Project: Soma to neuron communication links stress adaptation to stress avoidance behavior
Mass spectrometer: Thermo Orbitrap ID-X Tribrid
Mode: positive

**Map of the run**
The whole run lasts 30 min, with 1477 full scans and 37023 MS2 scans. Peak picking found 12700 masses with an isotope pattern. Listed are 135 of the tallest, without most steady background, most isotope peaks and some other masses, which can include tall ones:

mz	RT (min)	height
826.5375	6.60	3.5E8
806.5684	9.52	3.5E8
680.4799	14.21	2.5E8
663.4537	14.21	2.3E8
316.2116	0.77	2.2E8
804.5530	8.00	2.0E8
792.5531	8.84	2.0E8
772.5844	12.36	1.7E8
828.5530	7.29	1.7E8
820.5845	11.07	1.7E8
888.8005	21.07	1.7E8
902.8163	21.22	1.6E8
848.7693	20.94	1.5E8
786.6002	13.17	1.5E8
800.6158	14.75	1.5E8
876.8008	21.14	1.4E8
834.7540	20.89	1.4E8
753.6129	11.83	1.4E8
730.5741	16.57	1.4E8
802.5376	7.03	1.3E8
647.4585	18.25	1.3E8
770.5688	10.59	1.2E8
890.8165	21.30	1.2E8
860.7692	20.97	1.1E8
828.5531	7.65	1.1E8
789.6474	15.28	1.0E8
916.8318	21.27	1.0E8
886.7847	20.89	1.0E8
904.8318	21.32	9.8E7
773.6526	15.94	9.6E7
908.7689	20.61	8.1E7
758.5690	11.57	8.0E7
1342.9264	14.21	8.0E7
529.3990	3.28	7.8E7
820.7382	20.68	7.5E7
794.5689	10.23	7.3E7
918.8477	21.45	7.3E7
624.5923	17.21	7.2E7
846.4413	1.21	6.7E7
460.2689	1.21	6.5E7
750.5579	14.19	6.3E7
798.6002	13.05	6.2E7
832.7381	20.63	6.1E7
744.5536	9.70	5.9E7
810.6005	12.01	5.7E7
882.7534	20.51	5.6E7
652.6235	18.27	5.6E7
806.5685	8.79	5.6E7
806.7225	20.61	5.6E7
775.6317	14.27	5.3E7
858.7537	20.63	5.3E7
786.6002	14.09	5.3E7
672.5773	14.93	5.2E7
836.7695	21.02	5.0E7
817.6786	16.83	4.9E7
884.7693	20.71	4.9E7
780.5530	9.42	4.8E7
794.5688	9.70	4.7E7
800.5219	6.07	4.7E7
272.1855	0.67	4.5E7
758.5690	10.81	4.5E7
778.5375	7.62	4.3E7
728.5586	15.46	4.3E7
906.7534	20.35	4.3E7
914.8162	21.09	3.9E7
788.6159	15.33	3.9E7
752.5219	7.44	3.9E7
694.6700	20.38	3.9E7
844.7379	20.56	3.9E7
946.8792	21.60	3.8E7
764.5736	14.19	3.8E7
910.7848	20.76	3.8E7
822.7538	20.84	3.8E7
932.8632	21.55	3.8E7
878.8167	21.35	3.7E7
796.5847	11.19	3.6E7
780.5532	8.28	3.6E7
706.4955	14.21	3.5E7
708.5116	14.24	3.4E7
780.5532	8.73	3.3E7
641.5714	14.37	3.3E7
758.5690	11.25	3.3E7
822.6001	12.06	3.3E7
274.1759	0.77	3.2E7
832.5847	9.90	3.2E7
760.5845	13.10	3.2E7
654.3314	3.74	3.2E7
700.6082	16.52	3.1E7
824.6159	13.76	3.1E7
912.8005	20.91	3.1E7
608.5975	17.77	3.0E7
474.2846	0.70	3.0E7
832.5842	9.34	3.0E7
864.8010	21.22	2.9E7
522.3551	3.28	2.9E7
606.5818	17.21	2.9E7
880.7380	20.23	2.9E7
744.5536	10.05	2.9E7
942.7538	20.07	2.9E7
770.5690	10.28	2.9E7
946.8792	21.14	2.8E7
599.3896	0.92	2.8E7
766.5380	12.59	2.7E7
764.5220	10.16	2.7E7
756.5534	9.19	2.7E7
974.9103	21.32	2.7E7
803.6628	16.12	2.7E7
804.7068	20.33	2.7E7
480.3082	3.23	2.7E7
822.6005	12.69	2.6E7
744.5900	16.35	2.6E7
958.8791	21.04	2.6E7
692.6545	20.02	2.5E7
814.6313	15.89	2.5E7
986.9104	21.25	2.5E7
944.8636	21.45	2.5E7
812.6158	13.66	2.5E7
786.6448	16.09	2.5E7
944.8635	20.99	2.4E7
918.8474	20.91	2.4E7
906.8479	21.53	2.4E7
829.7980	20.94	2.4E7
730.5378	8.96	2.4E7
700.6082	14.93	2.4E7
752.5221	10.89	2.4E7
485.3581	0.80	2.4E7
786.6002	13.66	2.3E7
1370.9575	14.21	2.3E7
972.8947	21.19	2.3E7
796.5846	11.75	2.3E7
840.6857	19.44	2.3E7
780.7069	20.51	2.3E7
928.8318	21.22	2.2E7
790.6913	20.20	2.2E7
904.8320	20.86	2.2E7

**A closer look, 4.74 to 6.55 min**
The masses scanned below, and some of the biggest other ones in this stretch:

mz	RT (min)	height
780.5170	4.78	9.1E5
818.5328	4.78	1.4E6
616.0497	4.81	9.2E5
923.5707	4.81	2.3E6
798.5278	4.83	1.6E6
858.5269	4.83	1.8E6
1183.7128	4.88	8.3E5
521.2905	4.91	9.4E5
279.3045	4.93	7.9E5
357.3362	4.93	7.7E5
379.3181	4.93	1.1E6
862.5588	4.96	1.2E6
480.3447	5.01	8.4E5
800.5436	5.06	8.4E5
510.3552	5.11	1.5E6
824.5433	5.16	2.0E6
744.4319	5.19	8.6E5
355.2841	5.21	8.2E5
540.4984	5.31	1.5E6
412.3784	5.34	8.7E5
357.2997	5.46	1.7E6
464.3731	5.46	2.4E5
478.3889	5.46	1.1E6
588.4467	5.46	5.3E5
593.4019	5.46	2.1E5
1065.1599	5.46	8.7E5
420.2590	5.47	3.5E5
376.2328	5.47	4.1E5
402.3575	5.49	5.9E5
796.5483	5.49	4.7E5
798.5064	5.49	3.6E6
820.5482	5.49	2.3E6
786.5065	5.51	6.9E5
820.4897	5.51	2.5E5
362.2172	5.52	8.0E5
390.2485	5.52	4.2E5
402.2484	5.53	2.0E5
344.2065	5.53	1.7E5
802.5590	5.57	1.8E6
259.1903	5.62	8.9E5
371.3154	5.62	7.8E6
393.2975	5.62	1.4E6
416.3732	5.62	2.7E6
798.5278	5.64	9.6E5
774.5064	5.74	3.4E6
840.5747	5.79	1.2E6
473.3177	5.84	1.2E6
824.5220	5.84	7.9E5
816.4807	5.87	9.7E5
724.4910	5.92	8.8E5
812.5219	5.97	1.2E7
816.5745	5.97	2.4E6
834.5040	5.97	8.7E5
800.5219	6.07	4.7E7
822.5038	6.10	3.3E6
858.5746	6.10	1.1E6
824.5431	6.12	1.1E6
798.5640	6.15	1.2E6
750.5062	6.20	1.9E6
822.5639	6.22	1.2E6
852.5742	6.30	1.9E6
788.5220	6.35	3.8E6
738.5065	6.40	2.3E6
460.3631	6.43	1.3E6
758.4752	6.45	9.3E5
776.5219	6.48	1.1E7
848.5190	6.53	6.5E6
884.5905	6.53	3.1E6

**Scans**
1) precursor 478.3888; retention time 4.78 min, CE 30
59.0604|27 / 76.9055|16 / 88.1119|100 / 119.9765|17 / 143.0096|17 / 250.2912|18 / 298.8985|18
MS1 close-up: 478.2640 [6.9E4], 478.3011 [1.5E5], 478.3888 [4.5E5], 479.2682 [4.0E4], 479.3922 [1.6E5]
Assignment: Ion formula probably C29H52NO4+. A better scan would help confirm this. Some main peaks are unassigned, so the spectrum may be mixed.

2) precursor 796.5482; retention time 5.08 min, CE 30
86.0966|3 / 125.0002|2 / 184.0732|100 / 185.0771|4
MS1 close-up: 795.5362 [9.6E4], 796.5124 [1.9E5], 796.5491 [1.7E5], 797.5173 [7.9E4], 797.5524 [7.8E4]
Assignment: C44H79NO9P+; most likely C44H78NO9P as [M+H]+. No structure assigned.
Annotated peaks:
184.0732 C5H15NO4P+

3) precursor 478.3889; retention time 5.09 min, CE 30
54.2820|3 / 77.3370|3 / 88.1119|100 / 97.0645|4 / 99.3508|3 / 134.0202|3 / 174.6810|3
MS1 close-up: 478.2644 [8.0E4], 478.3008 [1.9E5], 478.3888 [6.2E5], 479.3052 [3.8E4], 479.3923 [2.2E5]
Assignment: Ion formula probably C29H52NO4+.
Annotated peaks:
88.1119 C5H14N+

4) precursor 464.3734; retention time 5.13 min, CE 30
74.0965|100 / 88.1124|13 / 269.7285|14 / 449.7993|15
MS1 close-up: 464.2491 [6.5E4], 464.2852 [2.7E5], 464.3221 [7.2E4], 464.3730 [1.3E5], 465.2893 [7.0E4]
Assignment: Ion formula probably C28H50NO4+. The spectrum may be mixed.
Annotated peaks:
74.0965 C4H12N+
88.1124 C5H14N+

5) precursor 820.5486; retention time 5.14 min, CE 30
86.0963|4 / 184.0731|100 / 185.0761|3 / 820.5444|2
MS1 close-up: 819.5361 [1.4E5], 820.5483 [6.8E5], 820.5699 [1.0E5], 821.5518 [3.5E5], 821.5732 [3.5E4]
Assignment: Likely the lipid PC 38:7;O (C46H78NO9P, [M+H]+).
Annotated peaks:
184.0731 C5H15NO4P+
820.5444 C46H79NO9P+ (precursor)

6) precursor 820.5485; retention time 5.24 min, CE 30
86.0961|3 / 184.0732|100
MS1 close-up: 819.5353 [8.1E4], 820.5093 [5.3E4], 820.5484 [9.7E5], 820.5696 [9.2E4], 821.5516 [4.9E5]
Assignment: Likely the lipid PC 38:7;O (C46H78NO9P, [M+H]+).
Annotated peaks:
184.0732 C5H15NO4P+

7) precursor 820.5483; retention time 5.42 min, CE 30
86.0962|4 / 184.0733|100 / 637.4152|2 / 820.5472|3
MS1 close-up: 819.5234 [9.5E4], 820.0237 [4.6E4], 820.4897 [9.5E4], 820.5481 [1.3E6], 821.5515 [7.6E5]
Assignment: Likely the lipid PC 38:7;O (C46H78NO9P, [M+H]+).
Annotated peaks:
86.0962 C5H12N+
184.0733 C5H15NO4P+
820.5472 C46H79NO9P+ (precursor)

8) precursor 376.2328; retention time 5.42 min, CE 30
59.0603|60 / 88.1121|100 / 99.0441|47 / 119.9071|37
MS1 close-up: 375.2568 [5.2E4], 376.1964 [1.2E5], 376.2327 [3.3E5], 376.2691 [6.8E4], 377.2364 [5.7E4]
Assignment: Ion formula probably C18H34NO7+. A better scan would help confirm this.
Annotated peaks:
88.1121 C5H14N+
99.0441 C5H7O2+

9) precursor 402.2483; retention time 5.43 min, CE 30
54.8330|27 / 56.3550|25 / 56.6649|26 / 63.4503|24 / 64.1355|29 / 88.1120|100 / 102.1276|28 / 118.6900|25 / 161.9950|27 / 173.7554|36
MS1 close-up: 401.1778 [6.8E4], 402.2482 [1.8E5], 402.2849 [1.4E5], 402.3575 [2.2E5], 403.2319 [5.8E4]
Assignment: Ion formula probably C20H36NO7+. Another ion of the same compound would help confirm this. Some main peaks are unassigned, so the spectrum may be mixed. The spectrum may be mixed.

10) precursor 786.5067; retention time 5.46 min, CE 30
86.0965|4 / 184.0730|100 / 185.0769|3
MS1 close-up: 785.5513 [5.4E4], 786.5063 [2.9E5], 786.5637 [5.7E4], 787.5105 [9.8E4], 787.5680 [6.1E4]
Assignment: Ion formula probably C45H73NO8P+.
Annotated peaks:
86.0965 C5H12N+
184.0730 C5H15NO4P+

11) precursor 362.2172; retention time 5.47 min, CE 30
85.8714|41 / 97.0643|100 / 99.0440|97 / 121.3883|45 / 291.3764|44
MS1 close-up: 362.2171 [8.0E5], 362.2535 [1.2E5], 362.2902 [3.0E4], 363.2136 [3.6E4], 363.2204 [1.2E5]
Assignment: Ion formula probably C17H32NO7+.
Possible structures for C17H28O7 [M+NH4]+ (probability):
[6-oxo-6-(2-prop-2-enoyloxyethoxy)hexyl] 6-hydroxyhexanoate, C=CC(=O)OCCOC(=O)CCCCCOC(=O)CCCCCO: 0.29
not listed: 0.71
Annotated peaks:
97.0643 C6H9O+
99.0440 C5H7O2+

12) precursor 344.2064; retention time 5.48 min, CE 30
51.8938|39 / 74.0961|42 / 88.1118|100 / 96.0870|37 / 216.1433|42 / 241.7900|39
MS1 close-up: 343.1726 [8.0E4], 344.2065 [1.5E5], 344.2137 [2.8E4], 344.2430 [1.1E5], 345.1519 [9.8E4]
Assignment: Ion formula probably C17H30NO6+. Another ion of the same compound would help confirm this. The spectrum may be mixed.

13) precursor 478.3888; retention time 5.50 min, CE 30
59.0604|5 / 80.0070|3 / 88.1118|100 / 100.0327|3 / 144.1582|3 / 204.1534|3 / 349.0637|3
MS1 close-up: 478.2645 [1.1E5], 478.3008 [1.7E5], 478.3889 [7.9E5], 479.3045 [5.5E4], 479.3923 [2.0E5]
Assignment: Ion formula probably C29H52NO4+.
Annotated peaks:
88.1118 C5H14N+

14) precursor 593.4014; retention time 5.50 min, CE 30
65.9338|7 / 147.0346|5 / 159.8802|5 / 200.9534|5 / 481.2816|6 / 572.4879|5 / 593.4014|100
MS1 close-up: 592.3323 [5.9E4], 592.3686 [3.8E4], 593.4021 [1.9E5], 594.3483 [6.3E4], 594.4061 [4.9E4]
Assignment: Composition C32H58NaO8+; not identified further. Another ion of the same compound would help confirm this.

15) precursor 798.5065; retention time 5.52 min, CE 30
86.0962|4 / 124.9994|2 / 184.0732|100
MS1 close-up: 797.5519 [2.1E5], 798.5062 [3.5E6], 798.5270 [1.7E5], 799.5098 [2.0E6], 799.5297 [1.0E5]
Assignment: Ion formula probably C46H73NO8P+.
Annotated peaks:
86.0962 C5H12N+
184.0732 C5H15NO4P+

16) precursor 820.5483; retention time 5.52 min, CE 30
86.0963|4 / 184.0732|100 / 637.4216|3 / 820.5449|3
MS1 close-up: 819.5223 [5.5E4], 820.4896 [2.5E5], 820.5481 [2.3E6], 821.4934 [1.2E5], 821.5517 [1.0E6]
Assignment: Likely the lipid PC 38:7;O (C46H78NO9P, [M+H]+).
Annotated peaks:
184.0732 C5H15NO4P+
820.5449 C46H79NO9P+ (precursor)

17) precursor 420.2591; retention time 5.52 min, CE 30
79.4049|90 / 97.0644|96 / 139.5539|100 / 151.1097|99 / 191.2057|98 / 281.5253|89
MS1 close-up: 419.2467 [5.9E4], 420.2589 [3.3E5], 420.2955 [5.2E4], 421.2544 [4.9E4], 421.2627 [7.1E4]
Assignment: Composition C20H38NO8+; not identified further. A better scan would help confirm this. Some main peaks are unassigned, so the spectrum may be mixed.

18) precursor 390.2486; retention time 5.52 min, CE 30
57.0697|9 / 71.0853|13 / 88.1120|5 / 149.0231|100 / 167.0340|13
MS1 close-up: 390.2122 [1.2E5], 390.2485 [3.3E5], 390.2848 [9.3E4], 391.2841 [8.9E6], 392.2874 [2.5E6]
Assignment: Small ions: 88.1120 C5H14N+, 71.0853 C5H11+, 57.0697 C4H9+. No confident formula. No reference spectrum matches.

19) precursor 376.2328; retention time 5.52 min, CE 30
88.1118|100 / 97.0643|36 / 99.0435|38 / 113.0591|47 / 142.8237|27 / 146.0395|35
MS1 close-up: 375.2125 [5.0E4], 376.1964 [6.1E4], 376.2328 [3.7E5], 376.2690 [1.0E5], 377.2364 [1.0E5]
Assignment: Ion formula probably C18H34NO7+.
Annotated peaks:
88.1118 C5H14N+
97.0643 C6H9O+
99.0435 C5H7O2+
113.0591 C6H9O2+

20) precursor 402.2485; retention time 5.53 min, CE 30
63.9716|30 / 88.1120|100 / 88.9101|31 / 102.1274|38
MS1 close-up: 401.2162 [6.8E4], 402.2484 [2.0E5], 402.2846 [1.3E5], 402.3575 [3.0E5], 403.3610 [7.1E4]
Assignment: Ion formula probably C20H36NO7+. Another ion of the same compound would help confirm this. The spectrum may be mixed.
Annotated peaks:
88.1120 C5H14N+
102.1274 C6H16N+

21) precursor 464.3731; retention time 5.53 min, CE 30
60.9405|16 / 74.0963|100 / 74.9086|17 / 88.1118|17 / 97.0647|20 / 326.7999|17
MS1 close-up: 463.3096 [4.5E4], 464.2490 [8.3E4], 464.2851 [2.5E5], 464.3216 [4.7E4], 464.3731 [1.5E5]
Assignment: Ion formula probably C28H50NO4+. The spectrum may be mixed.
Annotated peaks:
74.0963 C4H12N+
88.1118 C5H14N+
97.0647 C6H9O+

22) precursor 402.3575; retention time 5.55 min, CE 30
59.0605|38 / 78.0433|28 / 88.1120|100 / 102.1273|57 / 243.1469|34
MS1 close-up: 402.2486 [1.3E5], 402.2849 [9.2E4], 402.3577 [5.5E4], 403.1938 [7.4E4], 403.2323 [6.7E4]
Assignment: Ion formula probably C23H48NO4+. A better scan would help confirm this. The spectrum may be mixed.

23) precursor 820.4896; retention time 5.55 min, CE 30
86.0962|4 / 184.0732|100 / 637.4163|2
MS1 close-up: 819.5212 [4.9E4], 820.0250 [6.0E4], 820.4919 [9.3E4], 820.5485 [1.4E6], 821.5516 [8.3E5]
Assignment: Ion formula probably C43H76KNO9P+. The spectrum may be mixed.

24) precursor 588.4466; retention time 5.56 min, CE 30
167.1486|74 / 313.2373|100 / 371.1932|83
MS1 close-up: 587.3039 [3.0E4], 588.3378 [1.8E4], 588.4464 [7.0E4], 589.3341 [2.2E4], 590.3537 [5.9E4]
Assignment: Composition C32H62NO8+; not identified further. A better scan would help confirm this.

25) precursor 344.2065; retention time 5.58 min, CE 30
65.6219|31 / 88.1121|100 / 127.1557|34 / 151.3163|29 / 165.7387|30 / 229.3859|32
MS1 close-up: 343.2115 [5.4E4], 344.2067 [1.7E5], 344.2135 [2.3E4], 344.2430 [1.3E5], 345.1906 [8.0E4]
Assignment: Ion formula probably C17H30NO6+. A better scan would help confirm this. Some main peaks are unassigned, so the spectrum may be mixed. The spectrum may be mixed.

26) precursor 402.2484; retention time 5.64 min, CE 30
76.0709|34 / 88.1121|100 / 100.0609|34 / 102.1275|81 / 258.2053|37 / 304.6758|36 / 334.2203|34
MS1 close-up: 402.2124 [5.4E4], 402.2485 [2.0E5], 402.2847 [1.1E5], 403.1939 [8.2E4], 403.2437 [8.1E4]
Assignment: Ion formula probably C20H36NO7+. A better scan would help confirm this. The spectrum may be mixed.
Annotated peaks:
88.1121 C5H14N+
102.1275 C6H16N+
258.2053 C14H28NO3+

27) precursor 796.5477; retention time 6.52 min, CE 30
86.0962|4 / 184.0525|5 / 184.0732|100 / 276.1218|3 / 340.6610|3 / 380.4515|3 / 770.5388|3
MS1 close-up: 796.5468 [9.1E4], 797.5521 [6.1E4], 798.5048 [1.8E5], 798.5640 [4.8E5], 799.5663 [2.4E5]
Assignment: A weak lead: PC 36:5;O, C44H78NO9P, [M+H]+.
Annotated peaks:
184.0732 C5H15NO4P+

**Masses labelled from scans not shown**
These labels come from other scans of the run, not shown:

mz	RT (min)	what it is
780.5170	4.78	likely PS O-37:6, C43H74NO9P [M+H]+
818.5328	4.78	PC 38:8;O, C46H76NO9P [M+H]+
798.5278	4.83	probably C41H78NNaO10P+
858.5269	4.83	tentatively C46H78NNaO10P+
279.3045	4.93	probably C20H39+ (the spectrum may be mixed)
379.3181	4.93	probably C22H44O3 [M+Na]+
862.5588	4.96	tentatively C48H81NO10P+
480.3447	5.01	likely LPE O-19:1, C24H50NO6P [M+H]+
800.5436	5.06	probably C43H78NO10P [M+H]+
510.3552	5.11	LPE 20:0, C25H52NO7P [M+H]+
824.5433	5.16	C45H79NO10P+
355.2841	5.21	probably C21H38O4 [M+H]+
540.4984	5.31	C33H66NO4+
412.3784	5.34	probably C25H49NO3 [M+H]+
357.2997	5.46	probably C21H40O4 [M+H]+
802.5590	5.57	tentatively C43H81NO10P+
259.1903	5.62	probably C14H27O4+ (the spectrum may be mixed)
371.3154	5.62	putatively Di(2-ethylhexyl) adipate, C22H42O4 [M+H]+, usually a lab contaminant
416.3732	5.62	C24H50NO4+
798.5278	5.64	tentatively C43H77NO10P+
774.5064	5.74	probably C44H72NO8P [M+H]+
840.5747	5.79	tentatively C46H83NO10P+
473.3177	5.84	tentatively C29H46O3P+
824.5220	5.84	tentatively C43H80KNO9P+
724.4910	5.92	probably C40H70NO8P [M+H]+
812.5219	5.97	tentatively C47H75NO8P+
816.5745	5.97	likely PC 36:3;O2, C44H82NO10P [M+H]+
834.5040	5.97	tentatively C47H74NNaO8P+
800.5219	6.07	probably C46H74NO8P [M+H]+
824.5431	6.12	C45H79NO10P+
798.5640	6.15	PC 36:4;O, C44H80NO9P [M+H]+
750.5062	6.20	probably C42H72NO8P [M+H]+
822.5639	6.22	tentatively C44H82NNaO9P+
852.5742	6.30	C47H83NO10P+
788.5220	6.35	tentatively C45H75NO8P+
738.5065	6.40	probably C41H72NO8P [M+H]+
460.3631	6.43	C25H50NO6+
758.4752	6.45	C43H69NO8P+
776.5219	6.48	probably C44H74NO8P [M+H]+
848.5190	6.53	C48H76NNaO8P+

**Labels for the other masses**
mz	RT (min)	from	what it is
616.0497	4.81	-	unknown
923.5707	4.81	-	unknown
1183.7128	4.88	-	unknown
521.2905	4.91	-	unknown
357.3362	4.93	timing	probably [M+H]+ of the molecule that gives 379.3181 (C22H44O3)
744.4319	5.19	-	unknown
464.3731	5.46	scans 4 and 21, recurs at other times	tentatively C28H50NO4+ (the spectrum may be mixed) (perhaps background, or a peak's tail)
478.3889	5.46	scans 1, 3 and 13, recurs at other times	tentatively C29H52NO4+ (the spectrum may be mixed) (perhaps background, or a peak's tail)
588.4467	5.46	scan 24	probably C32H62NO8+
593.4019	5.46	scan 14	probably C32H58NaO8+
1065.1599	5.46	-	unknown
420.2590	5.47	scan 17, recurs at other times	probably C20H38NO8+ (the spectrum may be mixed) (perhaps background, or a peak's tail)
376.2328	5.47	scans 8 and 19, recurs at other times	tentatively C18H34NO7+ (perhaps background, or a peak's tail)
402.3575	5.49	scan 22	tentatively C23H48NO4+ (the spectrum may be mixed)
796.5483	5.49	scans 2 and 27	tentatively PC 36:5;O, C44H78NO9P [M+H]+
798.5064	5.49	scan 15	tentatively C46H73NO8P+
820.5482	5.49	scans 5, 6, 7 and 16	likely PC 38:7;O, C46H78NO9P [M+H]+
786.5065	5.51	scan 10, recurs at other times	tentatively C45H73NO8P+ (perhaps background, or a peak's tail)
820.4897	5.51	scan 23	tentatively C43H76KNO9P+ (the spectrum may be mixed)
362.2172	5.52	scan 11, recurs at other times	tentatively C17H32NO7+ (perhaps background, or a peak's tail)
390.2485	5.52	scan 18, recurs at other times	unknown (perhaps background, or a peak's tail)
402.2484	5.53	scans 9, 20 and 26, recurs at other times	tentatively C20H36NO7+ (the spectrum may be mixed) (perhaps background, or a peak's tail)
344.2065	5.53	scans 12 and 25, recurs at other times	tentatively C17H30NO6+ (the spectrum may be mixed) (perhaps background, or a peak's tail)
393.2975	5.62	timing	probably [M+Na]+ of the molecule that gives 371.3154 (putatively Di(2-ethylhexyl) adipate), usually a lab contaminant
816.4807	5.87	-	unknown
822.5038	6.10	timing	probably [M+Na]+ of the molecule that gives 800.5219 (C46H74NO8P)
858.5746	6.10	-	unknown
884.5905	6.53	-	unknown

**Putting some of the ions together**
- At 4.93 min, 2 masses probably come from one molecule, C22H44O3: 379.3181 [M+Na]+ and 357.3362 [M+H]+.
- At 5.62 min, 2 masses probably come from one molecule, putatively Di(2-ethylhexyl) adipate (C22H42O4), usually a lab contaminant: 371.3154 [M+H]+ and 393.2975 [M+Na]+.
- At 6.07 min, 2 masses probably come from one molecule, C46H74NO8P: 800.5219 [M+H]+ and 822.5038 [M+Na]+.